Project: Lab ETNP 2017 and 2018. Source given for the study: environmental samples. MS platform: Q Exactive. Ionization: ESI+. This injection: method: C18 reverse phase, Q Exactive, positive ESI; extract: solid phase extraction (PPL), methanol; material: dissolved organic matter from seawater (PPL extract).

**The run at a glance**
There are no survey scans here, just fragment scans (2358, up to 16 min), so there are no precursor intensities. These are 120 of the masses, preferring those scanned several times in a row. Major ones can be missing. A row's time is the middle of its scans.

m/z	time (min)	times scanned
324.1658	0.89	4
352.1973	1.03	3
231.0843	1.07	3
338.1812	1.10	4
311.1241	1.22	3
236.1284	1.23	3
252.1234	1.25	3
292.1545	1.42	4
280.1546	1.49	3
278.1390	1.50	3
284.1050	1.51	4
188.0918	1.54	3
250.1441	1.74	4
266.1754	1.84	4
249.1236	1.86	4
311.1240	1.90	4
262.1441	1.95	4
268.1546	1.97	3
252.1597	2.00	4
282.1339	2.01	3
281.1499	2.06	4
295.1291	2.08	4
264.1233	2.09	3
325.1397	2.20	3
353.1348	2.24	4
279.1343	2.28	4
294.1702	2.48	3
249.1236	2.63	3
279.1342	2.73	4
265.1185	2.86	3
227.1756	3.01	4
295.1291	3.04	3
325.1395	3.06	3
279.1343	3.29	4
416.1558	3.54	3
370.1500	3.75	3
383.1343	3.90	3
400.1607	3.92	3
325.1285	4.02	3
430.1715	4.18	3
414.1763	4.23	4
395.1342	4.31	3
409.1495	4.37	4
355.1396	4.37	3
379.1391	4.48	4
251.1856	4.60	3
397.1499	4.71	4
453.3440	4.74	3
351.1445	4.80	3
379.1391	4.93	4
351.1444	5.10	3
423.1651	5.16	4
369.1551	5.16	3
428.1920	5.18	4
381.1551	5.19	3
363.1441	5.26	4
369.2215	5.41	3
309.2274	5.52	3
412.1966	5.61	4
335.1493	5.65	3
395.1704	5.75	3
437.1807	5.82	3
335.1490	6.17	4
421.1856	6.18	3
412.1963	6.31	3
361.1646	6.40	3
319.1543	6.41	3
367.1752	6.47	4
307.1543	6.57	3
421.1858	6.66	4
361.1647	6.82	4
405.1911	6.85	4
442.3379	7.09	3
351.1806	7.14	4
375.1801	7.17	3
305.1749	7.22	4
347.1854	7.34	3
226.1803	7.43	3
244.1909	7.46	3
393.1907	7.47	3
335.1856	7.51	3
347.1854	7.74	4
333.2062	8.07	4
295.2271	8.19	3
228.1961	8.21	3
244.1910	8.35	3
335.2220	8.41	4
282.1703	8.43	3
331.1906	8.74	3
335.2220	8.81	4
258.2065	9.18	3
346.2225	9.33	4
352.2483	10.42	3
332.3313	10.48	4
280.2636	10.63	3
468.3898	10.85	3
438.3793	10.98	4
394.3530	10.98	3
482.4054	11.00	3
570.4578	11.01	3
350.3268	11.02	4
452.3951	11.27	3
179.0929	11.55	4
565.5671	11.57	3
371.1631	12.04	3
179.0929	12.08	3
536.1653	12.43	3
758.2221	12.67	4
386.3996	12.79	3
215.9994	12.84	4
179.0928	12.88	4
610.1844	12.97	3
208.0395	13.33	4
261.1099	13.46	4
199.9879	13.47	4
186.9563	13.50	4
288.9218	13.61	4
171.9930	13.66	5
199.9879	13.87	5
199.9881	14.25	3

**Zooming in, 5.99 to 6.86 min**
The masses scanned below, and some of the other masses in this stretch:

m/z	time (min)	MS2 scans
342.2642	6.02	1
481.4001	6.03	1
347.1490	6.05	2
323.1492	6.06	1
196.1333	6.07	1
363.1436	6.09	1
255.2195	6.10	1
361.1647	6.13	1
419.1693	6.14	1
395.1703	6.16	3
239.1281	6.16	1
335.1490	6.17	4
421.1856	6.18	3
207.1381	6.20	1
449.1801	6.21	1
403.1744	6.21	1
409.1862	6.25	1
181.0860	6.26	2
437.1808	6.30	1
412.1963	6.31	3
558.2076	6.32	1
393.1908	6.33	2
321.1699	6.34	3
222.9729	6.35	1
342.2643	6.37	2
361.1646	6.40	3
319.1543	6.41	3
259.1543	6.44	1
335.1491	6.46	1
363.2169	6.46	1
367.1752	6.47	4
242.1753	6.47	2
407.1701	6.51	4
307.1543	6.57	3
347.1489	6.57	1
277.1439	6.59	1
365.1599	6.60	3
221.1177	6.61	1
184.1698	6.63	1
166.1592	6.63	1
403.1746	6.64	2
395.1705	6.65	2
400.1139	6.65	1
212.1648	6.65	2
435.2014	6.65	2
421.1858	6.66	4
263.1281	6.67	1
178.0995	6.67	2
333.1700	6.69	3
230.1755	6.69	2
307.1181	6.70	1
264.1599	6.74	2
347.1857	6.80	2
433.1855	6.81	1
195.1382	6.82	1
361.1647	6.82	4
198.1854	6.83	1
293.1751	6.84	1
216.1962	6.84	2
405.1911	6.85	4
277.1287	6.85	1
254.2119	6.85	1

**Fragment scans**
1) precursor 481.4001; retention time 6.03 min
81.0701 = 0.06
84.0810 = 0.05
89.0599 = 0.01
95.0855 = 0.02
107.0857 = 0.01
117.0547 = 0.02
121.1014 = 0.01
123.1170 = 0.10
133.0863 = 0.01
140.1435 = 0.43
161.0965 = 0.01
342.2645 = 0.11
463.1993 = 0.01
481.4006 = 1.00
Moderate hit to Bis(2,2,6,6-tetramethyl-4-piperidyl)sebacate, CC1(C)CC(OC(=O)CCCCCCCCC(=O)OC2CC(C)(C)NC(C)(C)C2)CC(C)(C)N1; C28H52N2O4 as [M+H]+. The formula is firmer than the structure.
Annotated peaks: 481.4006 C28H53N2O4+ precursor; 342.2645 C19H36NO4+; 140.1435 C9H18N+; 123.1170 C9H15+; 84.0810 C5H10N+; 81.0701 C6H9+

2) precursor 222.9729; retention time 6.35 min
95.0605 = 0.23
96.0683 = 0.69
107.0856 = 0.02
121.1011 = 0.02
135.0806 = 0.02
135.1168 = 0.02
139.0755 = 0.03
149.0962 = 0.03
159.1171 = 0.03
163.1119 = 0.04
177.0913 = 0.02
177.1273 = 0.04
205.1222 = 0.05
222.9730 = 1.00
Unknown.

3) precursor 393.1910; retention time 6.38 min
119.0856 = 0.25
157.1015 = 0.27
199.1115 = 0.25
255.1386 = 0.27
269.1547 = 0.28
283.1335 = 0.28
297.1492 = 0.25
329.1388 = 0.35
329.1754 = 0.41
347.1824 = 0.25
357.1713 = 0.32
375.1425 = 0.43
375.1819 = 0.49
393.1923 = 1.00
C21H29O7+; most likely C21H28O7 as [M+H]+. No structure assigned. Estimated probability 0.87.
Annotated peaks: 393.1923 C21H29O7+ precursor; 375.1819 C21H27O6+ (loss of H2O); 357.1713 C21H25O5+ (loss of 2 H2O); 329.1754 C20H25O4+ (loss of CH2O2 + H2O); 329.1388 C19H21O5+; 297.1492 C19H21O3+; 283.1335 C18H19O3+; 269.1547 C18H21O2+; 255.1386 C17H19O2+; 199.1115 C14H15O+; 157.1015 C12H13+; 119.0856 C9H11+

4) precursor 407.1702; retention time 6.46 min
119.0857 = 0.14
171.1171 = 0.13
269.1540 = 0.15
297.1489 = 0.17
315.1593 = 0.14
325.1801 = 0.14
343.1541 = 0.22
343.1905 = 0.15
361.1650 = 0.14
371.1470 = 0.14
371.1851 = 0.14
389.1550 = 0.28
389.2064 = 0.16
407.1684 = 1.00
C21H27O8+; most likely C21H26O8 as [M+H]+. No structure assigned. Estimated probability 0.82.
Annotated peaks: 407.1684 C21H27O8+ precursor; 361.1650 C20H25O6+ (loss of CH2O2); 343.1541 C20H23O5+ (loss of CH2O2 + H2O); 315.1593 C19H23O4+ (loss of C2H4O4); 297.1489 C19H21O3+; 269.1540 C18H21O2+; 171.1171 C13H15+; 119.0857 C9H11+

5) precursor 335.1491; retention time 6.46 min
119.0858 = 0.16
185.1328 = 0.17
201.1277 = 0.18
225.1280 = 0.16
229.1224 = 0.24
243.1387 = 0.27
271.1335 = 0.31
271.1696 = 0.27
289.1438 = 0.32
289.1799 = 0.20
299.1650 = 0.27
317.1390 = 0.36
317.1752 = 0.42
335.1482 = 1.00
C18H23O6+; most likely C18H22O6 as [M+H]+. No structure assigned. Estimated probability 0.74.
Annotated peaks: 335.1482 C18H23O6+ precursor; 317.1390 C18H21O5+ (loss of H2O); 289.1438 C17H21O4+ (loss of CH2O2); 271.1335 C17H19O3+ (loss of CH2O2 + H2O); 243.1387 C16H19O2+ (loss of C2H4O4); 229.1224 C15H17O2+; 225.1280 C16H17O+; 201.1277 C14H17O+; 185.1328 C14H17+; 119.0858 C9H11+

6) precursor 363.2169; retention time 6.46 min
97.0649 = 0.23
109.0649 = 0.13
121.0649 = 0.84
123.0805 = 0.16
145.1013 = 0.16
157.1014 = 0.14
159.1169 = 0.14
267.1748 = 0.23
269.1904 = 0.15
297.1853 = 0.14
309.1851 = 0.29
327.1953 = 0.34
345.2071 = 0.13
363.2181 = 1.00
Hydrocortisone, C21H30O5, [M+H]+, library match (level 2). SMILES CC12CCC(=O)C=C1CCC1C2C(O)CC2(C)C1CCC2(O)C(=O)CO.
Annotated peaks: 363.2181 C21H31O5+ precursor; 345.2071 C21H29O4+ (loss of H2O); 327.1953 C21H27O3+ (loss of 2 H2O); 309.1851 C21H25O2+ (loss of 3 H2O); 297.1853 C20H25O2+; 269.1904 C19H25O+ (loss of C2H6O4); 267.1748 C19H23O+; 159.1169 C12H15+; 157.1014 C12H13+; 145.1013 C11H13+; 123.0805 C8H11O+; 121.0649 C8H9O+; 109.0649 C7H9O+; 97.0649 C6H9O+

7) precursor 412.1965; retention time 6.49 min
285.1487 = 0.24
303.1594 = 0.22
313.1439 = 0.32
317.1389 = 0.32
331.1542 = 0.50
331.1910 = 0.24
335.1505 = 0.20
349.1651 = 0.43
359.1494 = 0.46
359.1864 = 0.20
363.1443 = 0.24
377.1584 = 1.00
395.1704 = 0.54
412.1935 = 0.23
C20H30NO8+; most likely C20H26O8 as [M+NH4]+. No structure assigned. Estimated probability 0.96.
Annotated peaks: 412.1935 C20H30NO8+ precursor; 395.1704 C20H27O8+ (loss of NH3); 363.1443 C19H23O7+; 359.1494 C20H23O6+ (loss of 2 H2O + NH3); 349.1651 C19H25O6+ (loss of CH5NO2); 331.1542 C19H23O5+; 317.1389 C18H21O5+; 313.1439 C19H21O4+; 303.1594 C18H23O4+; 285.1487 C18H21O3+

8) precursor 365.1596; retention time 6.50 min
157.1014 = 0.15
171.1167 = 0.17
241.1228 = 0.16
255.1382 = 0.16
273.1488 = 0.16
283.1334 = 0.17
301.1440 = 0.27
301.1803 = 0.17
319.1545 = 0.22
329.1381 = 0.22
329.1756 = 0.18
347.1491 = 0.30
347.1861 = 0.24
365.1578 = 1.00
C19H25O7+; most likely C19H24O7 as [M+H]+. No structure assigned. Estimated probability 0.89.
Annotated peaks: 365.1578 C19H25O7+ precursor; 347.1491 C19H23O6+ (loss of H2O); 329.1381 C19H21O5+ (loss of 2 H2O); 319.1545 C18H23O5+ (loss of CH2O2); 301.1440 C18H21O4+ (loss of CH2O2 + H2O); 283.1334 C18H19O3+; 273.1488 C17H21O3+ (loss of C2H4O4); 255.1382 C17H19O2+; 241.1228 C16H17O2+; 171.1167 C13H15+; 157.1014 C12H13+

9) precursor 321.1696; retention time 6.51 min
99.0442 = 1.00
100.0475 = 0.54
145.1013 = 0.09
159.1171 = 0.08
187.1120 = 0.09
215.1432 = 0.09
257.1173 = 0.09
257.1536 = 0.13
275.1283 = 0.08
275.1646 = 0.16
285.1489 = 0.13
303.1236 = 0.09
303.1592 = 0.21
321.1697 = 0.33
C18H25O5+; most likely C18H24O5 as [M+H]+. No structure assigned. Estimated probability 0.83.
Annotated peaks: 321.1697 C18H25O5+ precursor; 303.1592 C18H23O4+ (loss of H2O); 285.1489 C18H21O3+ (loss of 2 H2O); 275.1646 C17H23O3+ (loss of CH2O2); 275.1283 C16H19O4+ (loss of C2H6O); 257.1536 C17H21O2+ (loss of CH2O2 + H2O); 257.1173 C16H17O3+; 215.1432 C15H19O+; 187.1120 C13H15O+; 159.1171 C12H15+; 145.1013 C11H13+; 99.0442 C5H7O2+

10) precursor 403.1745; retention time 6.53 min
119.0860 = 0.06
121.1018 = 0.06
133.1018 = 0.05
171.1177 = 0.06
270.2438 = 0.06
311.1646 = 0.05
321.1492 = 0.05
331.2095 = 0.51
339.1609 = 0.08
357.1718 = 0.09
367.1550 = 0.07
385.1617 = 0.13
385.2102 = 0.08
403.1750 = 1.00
Composition C22H27O7+; not identified further. A better scan would help confirm this.

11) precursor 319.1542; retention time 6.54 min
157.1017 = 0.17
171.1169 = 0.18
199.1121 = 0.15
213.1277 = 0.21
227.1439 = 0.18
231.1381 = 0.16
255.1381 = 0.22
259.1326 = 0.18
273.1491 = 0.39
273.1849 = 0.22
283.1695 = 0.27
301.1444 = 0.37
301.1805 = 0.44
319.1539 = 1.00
Composition C18H23O5+; not identified further. Estimated probability 1.00.
Annotated peaks: 319.1539 C18H23O5+ precursor; 301.1444 C18H21O4+ (loss of H2O); 273.1491 C17H21O3+ (loss of CH2O2); 259.1326 C16H19O3+ (loss of C2H4O2); 255.1381 C17H19O2+ (loss of CH2O2 + H2O); 231.1381 C15H19O2+ (loss of C3H4O3); 227.1439 C16H19O+ (loss of C2H4O4); 213.1277 C15H17O+; 199.1121 C14H15O+; 171.1169 C13H15+; 157.1017 C12H13+

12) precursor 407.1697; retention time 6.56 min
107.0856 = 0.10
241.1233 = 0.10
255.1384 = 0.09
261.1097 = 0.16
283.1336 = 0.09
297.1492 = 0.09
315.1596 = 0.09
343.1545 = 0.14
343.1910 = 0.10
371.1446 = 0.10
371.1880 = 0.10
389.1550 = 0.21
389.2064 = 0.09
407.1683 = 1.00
C21H27O8+; most likely C21H26O8 as [M+H]+. No structure assigned. Estimated probability 0.84.
Annotated peaks: 407.1683 C21H27O8+ precursor; 343.1545 C20H23O5+ (loss of CH2O2 + H2O); 315.1596 C19H23O4+ (loss of C2H4O4); 297.1492 C19H21O3+; 283.1336 C18H19O3+; 255.1384 C17H19O2+; 241.1233 C16H17O2+; 107.0856 C8H11+

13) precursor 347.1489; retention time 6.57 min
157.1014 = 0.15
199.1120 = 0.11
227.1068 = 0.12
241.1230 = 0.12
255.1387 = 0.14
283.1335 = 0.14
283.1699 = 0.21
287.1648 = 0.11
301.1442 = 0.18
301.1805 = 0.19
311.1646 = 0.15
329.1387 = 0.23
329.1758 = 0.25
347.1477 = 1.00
C19H23O6+; most likely C19H22O6 as [M+H]+. No structure assigned. Estimated probability 0.75.
Annotated peaks: 347.1477 C19H23O6+ precursor; 329.1387 C19H21O5+ (loss of H2O); 301.1442 C18H21O4+ (loss of CH2O2); 283.1335 C18H19O3+ (loss of CH2O2 + H2O); 255.1387 C17H19O2+ (loss of C2H4O4); 241.1230 C16H17O2+; 227.1068 C15H15O2+; 199.1120 C14H15O+; 157.1014 C12H13+
Candidates for C19H22O6 [M+H]+, with the chance of each: 16% Gibberellic acid, C=C1CC23CC1(O)CCC2C12C=CC(O)C(C)(C(=O)O1)C2C3C(=O)O; 6% Ponalactone A, CC(C)C1OC(=O)C=C2C1=CC1OC(=O)C3(C)C(O)C4OC4C2(C)C13; 78% other

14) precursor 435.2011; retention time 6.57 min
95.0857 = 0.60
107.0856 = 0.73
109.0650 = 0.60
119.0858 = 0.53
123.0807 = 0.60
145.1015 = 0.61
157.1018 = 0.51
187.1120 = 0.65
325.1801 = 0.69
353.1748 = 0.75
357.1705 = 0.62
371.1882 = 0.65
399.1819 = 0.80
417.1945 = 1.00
Ion formula probably C23H31O8+. Estimated probability 0.74.
Annotated peaks: 399.1819 C23H27O6+ (loss of 2 H2O); 357.1705 C21H25O5+ (loss of C2H6O3); 353.1748 C22H25O4+; 325.1801 C21H25O3+; 187.1120 C13H15O+; 157.1018 C12H13+; 145.1015 C11H13+; 123.0807 C8H11O+; 119.0858 C9H11+; 109.0650 C7H9O+; 107.0856 C8H11+; 95.0857 C7H11+

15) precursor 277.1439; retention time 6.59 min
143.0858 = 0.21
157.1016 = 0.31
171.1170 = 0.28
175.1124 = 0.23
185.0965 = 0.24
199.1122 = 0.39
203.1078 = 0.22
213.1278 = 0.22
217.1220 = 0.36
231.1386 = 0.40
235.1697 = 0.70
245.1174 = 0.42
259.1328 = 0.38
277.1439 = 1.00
Composition C16H21O4+; not identified further. Estimated probability 1.00.
Annotated peaks: 277.1439 C16H21O4+ precursor; 259.1328 C16H19O3+ (loss of H2O); 245.1174 C15H17O3+ (loss of CH4O); 231.1386 C15H19O2+ (loss of CH2O2); 217.1220 C14H17O2+ (loss of C2H4O2); 213.1278 C15H17O+ (loss of CH2O2 + H2O); 203.1078 C13H15O2+ (loss of C3H6O2); 199.1122 C14H15O+ (loss of C2H6O3); 185.0965 C13H13O+ (loss of C3H8O3); 175.1124 C12H15O+; 171.1170 C13H15+; 157.1016 C12H13+; 143.0858 C11H11+

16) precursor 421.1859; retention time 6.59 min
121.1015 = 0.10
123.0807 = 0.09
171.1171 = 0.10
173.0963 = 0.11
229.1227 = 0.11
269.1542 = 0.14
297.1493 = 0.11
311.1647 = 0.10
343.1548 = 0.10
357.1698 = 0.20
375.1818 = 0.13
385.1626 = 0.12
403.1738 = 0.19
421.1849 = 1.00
C22H29O8+; most likely C22H28O8 as [M+H]+. No structure assigned. Estimated probability 0.84.
Annotated peaks: 421.1849 C22H29O8+ precursor; 375.1818 C21H27O6+ (loss of CH2O2); 357.1698 C21H25O5+ (loss of CH2O2 + H2O); 343.1548 C20H23O5+ (loss of C2H6O3); 311.1647 C20H23O3+; 297.1493 C19H21O3+; 269.1542 C18H21O2+; 229.1227 C15H17O2+; 173.0963 C12H13O+; 171.1171 C13H15+; 123.0807 C8H11O+; 121.1015 C9H13+
Candidates for C22H28O8 [M+H]+, with the chance of each: 7% CC(=O)OC1C(=O)OC2CC3C(C)=CC(=O)C(O)C3(C)C3C4OCC23C1C(C)C4O (in silico); 4% CC(=CO)C1OC(=O)C2OC23C1(C)CCC1C2(CCC(=O)C13C)COC(=O)CC2O; 3% CC(=O)OC1C2CC3C(=O)C4(C)CC(C)C(O)(O4)C4C(=O)OC25CC(C)C1(C)OC345 (in silico); 86% other

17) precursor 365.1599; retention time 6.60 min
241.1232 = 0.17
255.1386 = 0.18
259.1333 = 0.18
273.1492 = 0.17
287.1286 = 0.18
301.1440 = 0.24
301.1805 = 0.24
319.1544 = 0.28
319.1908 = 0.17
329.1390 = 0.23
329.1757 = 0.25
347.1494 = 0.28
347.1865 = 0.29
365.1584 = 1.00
C19H25O7+; most likely C19H24O7 as [M+H]+. No structure assigned. Estimated probability 0.88.
Annotated peaks: 365.1584 C19H25O7+ precursor; 347.1494 C19H23O6+ (loss of H2O); 329.1390 C19H21O5+ (loss of 2 H2O); 319.1544 C18H23O5+ (loss of CH2O2); 301.1440 C18H21O4+ (loss of CH2O2 + H2O); 287.1286 C17H19O4+ (loss of C2H6O3); 273.1492 C17H21O3+ (loss of C2H4O4); 259.1333 C16H19O3+; 255.1386 C17H19O2+; 241.1232 C16H17O2+

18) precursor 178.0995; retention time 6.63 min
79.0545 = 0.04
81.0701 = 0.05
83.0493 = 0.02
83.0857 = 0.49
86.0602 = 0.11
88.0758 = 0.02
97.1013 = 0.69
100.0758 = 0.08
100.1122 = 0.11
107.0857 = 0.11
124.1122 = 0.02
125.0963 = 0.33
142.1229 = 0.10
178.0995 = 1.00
Tentatively 8-chlorooctanamide, NC(=O)CCCCCCCCl (C8H16ClNO, [M+H]+). Estimated probability 0.64.
Annotated peaks: 178.0995 C8H17ClNO+ precursor; 142.1229 C8H16NO+ (loss of HCl); 100.1122 C6H14N+ (loss of C2H3ClO); 100.0758 C5H10NO+ (loss of C3H7Cl); 97.1013 C7H13+ (loss of CH4ClNO); 86.0602 C4H8NO+ (loss of C4H9Cl); 83.0857 C6H11+ (loss of C2H6ClNO); 81.0701 C6H9+; 79.0545 C6H7+
Candidates for C8H16ClNO [M+H]+, with the chance of each: 64% 8-chlorooctanamide, NC(=O)CCCCCCCCl; 36% other

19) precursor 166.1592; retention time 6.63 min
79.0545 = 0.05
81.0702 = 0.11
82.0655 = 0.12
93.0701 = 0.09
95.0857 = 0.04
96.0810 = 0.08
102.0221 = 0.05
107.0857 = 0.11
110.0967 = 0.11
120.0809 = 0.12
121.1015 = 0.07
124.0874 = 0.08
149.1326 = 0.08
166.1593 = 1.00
Composition C11H20N+; not identified further. May be an in-source fragment. Estimated probability 0.99.
Annotated peaks: 166.1593 C11H20N+ precursor; 149.1326 C11H17+ (loss of NH3); 121.1015 C9H13+ (loss of C2H7N); 110.0967 C7H12N+ (loss of C4H8); 107.0857 C8H11+ (loss of C3H9N); 96.0810 C6H10N+ (loss of C5H10); 95.0857 C7H11+ (loss of C4H9N); 93.0701 C7H9+ (loss of C4H11N); 82.0655 C5H8N+ (loss of C6H12); 81.0702 C6H9+ (loss of C5H11N); 79.0545 C6H7+ (loss of C5H13N)

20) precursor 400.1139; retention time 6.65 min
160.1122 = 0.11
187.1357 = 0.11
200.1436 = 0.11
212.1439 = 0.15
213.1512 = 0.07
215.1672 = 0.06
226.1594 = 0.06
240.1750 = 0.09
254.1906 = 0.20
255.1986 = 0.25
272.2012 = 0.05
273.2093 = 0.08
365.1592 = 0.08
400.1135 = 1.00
By mass alone: 160.1122 C11H14N+.

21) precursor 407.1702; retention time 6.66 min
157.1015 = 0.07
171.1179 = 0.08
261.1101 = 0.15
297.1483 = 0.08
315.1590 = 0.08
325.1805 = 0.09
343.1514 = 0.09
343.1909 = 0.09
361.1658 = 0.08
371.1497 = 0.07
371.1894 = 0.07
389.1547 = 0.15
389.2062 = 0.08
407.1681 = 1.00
Ion formula probably C21H27O8+. A better scan would help confirm this. Estimated probability 0.86.
Annotated peaks: 407.1681 C21H27O8+ precursor; 371.1497 C21H23O6+ (loss of 2 H2O); 361.1658 C20H25O6+ (loss of CH2O2); 315.1590 C19H23O4+ (loss of C2H4O4); 297.1483 C19H21O3+; 171.1179 C13H15+; 157.1015 C12H13+

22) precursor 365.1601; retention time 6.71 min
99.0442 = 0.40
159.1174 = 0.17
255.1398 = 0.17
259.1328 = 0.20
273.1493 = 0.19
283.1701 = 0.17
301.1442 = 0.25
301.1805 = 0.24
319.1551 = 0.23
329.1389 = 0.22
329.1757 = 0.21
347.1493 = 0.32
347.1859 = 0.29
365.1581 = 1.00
C19H25O7+; most likely C19H24O7 as [M+H]+. No structure assigned. Estimated probability 0.86.
Annotated peaks: 365.1581 C19H25O7+ precursor; 347.1493 C19H23O6+ (loss of H2O); 329.1389 C19H21O5+ (loss of 2 H2O); 319.1551 C18H23O5+ (loss of CH2O2); 301.1442 C18H21O4+ (loss of CH2O2 + H2O); 273.1493 C17H21O3+ (loss of C2H4O4); 259.1328 C16H19O3+; 159.1174 C12H15+; 99.0442 C5H7O2+

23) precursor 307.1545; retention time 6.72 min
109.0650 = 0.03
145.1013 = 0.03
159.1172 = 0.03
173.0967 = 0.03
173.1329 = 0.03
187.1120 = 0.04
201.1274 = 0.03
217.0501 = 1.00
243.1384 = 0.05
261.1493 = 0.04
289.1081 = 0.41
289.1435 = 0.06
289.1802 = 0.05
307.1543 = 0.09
C17H23O5+; most likely C17H22O5 as [M+H]+. No structure assigned. Much of the strong signal is not assigned to this ion.

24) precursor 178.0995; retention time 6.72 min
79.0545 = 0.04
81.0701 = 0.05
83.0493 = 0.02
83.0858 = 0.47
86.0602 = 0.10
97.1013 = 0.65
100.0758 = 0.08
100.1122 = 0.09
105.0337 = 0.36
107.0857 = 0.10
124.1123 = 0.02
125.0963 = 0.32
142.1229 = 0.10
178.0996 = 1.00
Tentatively 8-chlorooctanamide, NC(=O)CCCCCCCCl (C8H16ClNO, [M+H]+). Estimated probability 0.63.
Annotated peaks: 178.0996 C8H17ClNO+ precursor; 142.1229 C8H16NO+ (loss of HCl); 100.1122 C6H14N+ (loss of C2H3ClO); 100.0758 C5H10NO+ (loss of C3H7Cl); 97.1013 C7H13+ (loss of CH4ClNO); 86.0602 C4H8NO+ (loss of C4H9Cl); 83.0858 C6H11+ (loss of C2H6ClNO); 81.0701 C6H9+; 79.0545 C6H7+
Candidates for C8H16ClNO [M+H]+, with the chance of each: 63% 8-chlorooctanamide, NC(=O)CCCCCCCCl; 37% other

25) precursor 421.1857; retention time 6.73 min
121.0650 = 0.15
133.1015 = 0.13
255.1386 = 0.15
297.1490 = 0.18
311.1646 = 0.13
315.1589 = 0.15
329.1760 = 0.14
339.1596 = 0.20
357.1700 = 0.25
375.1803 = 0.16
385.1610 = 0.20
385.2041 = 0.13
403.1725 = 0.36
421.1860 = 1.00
C22H29O8+; most likely C22H28O8 as [M+H]+. No structure assigned. Estimated probability 0.85.
Annotated peaks: 421.1860 C22H29O8+ precursor; 375.1803 C21H27O6+ (loss of CH2O2); 357.1700 C21H25O5+ (loss of CH2O2 + H2O); 339.1596 C21H23O4+; 329.1760 C20H25O4+ (loss of C2H4O4); 315.1589 C19H23O4+; 311.1646 C20H23O3+; 297.1490 C19H21O3+; 255.1386 C17H19O2+; 133.1015 C10H13+; 121.0650 C8H9O+
Candidates for C22H28O8 [M+H]+, with the chance of each: 10% CC1CC12C(=O)C1=C(C(=O)C2O)C2(C)CCCC(C)(CC(=O)O)C2C(O)C1OC=O; 90% other

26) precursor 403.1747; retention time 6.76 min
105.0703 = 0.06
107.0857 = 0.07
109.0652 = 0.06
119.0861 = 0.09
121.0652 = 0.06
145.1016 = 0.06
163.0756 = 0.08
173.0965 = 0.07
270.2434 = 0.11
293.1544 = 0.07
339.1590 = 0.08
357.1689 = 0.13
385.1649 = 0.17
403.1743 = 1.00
Appears at about the same time as scan 16, and the two masses fit one molecule, C22H28O8, as [M+H]+ there and [M+H-H2O]+ here. The ion is then C22H27O7+.
Annotated peaks: 403.1743 C22H27O7+ precursor; 385.1649 C22H25O6+ (loss of H2O); 357.1689 C21H25O5+ (loss of CH2O2); 339.1590 C21H23O4+ (loss of CH2O2 + H2O); 293.1544 C20H21O2+; 173.0965 C12H13O+; 163.0756 C10H11O2+; 145.1016 C11H13+; 121.0652 C8H9O+; 119.0861 C9H11+; 109.0652 C7H9O+; 107.0857 C8H11+; 105.0703 C8H9+

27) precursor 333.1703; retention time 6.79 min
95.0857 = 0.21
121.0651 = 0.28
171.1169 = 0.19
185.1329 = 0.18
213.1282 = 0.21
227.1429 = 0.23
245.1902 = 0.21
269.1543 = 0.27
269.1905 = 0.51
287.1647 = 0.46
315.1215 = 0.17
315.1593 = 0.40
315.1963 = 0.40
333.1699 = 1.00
Composition C19H25O5+; not identified further. Estimated probability 1.00.
Annotated peaks: 333.1699 C19H25O5+ precursor; 315.1593 C19H23O4+ (loss of H2O); 287.1647 C18H23O3+ (loss of CH2O2); 269.1543 C18H21O2+ (loss of CH2O2 + H2O); 245.1902 C17H25O+ (loss of C2O4); 227.1429 C16H19O+; 213.1282 C15H17O+; 185.1329 C14H17+; 171.1169 C13H15+; 121.0651 C8H9O+; 95.0857 C7H11+

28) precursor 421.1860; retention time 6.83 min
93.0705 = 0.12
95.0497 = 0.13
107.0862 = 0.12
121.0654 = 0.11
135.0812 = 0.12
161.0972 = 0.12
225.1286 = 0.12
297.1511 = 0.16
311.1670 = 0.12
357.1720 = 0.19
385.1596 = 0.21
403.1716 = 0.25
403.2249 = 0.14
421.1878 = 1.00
C22H29O8+; most likely C22H28O8 as [M+H]+. No structure assigned.

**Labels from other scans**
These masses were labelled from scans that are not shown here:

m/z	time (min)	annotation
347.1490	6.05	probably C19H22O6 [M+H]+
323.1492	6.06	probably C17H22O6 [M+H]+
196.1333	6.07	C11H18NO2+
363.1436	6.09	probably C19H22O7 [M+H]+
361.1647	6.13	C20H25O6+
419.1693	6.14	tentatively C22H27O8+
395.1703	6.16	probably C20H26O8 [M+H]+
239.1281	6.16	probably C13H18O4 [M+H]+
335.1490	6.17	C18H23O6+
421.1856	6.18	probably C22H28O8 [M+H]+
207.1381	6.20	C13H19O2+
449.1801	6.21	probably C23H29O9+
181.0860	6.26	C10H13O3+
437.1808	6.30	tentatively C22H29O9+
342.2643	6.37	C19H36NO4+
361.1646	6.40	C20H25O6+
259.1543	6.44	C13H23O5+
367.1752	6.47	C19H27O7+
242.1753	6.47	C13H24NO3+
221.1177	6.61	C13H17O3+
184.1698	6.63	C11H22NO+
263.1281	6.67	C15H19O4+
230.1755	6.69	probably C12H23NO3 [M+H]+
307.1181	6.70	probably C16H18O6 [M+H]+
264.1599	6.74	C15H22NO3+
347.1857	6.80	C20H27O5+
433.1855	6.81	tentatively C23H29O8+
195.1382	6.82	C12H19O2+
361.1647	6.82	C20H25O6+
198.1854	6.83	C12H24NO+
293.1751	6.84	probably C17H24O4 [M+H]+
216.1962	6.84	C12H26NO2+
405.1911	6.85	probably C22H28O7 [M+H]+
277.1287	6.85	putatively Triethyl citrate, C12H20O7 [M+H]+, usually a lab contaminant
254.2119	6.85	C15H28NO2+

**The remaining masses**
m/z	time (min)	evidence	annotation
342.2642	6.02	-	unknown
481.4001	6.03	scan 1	tentatively Bis(2,2,6,6-tetramethyl-4-piperidyl)sebacate or an isomer, C28H52N2O4 [M+H]+, usually a lab contaminant
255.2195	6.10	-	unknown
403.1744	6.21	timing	probably [M+H-H2O]+ of the molecule that gives 421.1856 (C22H28O8)
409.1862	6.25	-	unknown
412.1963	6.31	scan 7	probably C20H26O8 [M+NH4]+
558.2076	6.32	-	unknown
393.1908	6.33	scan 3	probably C21H28O7 [M+H]+
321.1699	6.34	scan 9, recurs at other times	probably C18H24O5 [M+H]+ (perhaps background, or a peak's tail)
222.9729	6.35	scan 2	unknown
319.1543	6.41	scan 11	C18H23O5+
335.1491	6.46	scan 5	probably C18H22O6 [M+H]+
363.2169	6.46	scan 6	putatively Hydrocortisone, C21H30O5 [M+H]+
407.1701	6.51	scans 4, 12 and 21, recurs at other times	probably C21H26O8 [M+H]+ (perhaps background, or a peak's tail)
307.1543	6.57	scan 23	probably C17H22O5 [M+H]+ (the spectrum may be mixed)
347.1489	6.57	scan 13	probably C19H22O6 [M+H]+
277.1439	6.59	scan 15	C16H21O4+
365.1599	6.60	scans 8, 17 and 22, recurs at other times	probably C19H24O7 [M+H]+ (perhaps background, or a peak's tail)
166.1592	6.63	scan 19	C11H20N+
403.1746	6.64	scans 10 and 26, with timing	probably [M+H-H2O]+ of the molecule that gives 421.1858 (C22H28O8)
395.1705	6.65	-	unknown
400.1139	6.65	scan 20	unknown
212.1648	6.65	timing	probably [M+H-H2O]+ of the molecule that gives 230.1755 (C12H23NO3)
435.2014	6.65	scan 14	tentatively C23H31O8+
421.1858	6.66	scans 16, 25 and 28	probably C22H28O8 [M+H]+
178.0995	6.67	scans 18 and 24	tentatively 8-chlorooctanamide, C8H16ClNO [M+H]+
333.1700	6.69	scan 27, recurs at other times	C19H25O5+ (perhaps background, or a peak's tail)

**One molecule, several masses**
- At 6.18 min, 2 masses probably come from one molecule, C22H28O8: 421.1856 [M+H]+ and 403.1744 [M+H-H2O]+.
- At 6.66 min, 2 masses probably come from one molecule, C22H28O8: 421.1858 [M+H]+ and 403.1746 [M+H-H2O]+.
- At 6.69 min, 2 masses probably come from one molecule, C12H23NO3: 230.1755 [M+H]+ and 212.1648 [M+H-H2O]+.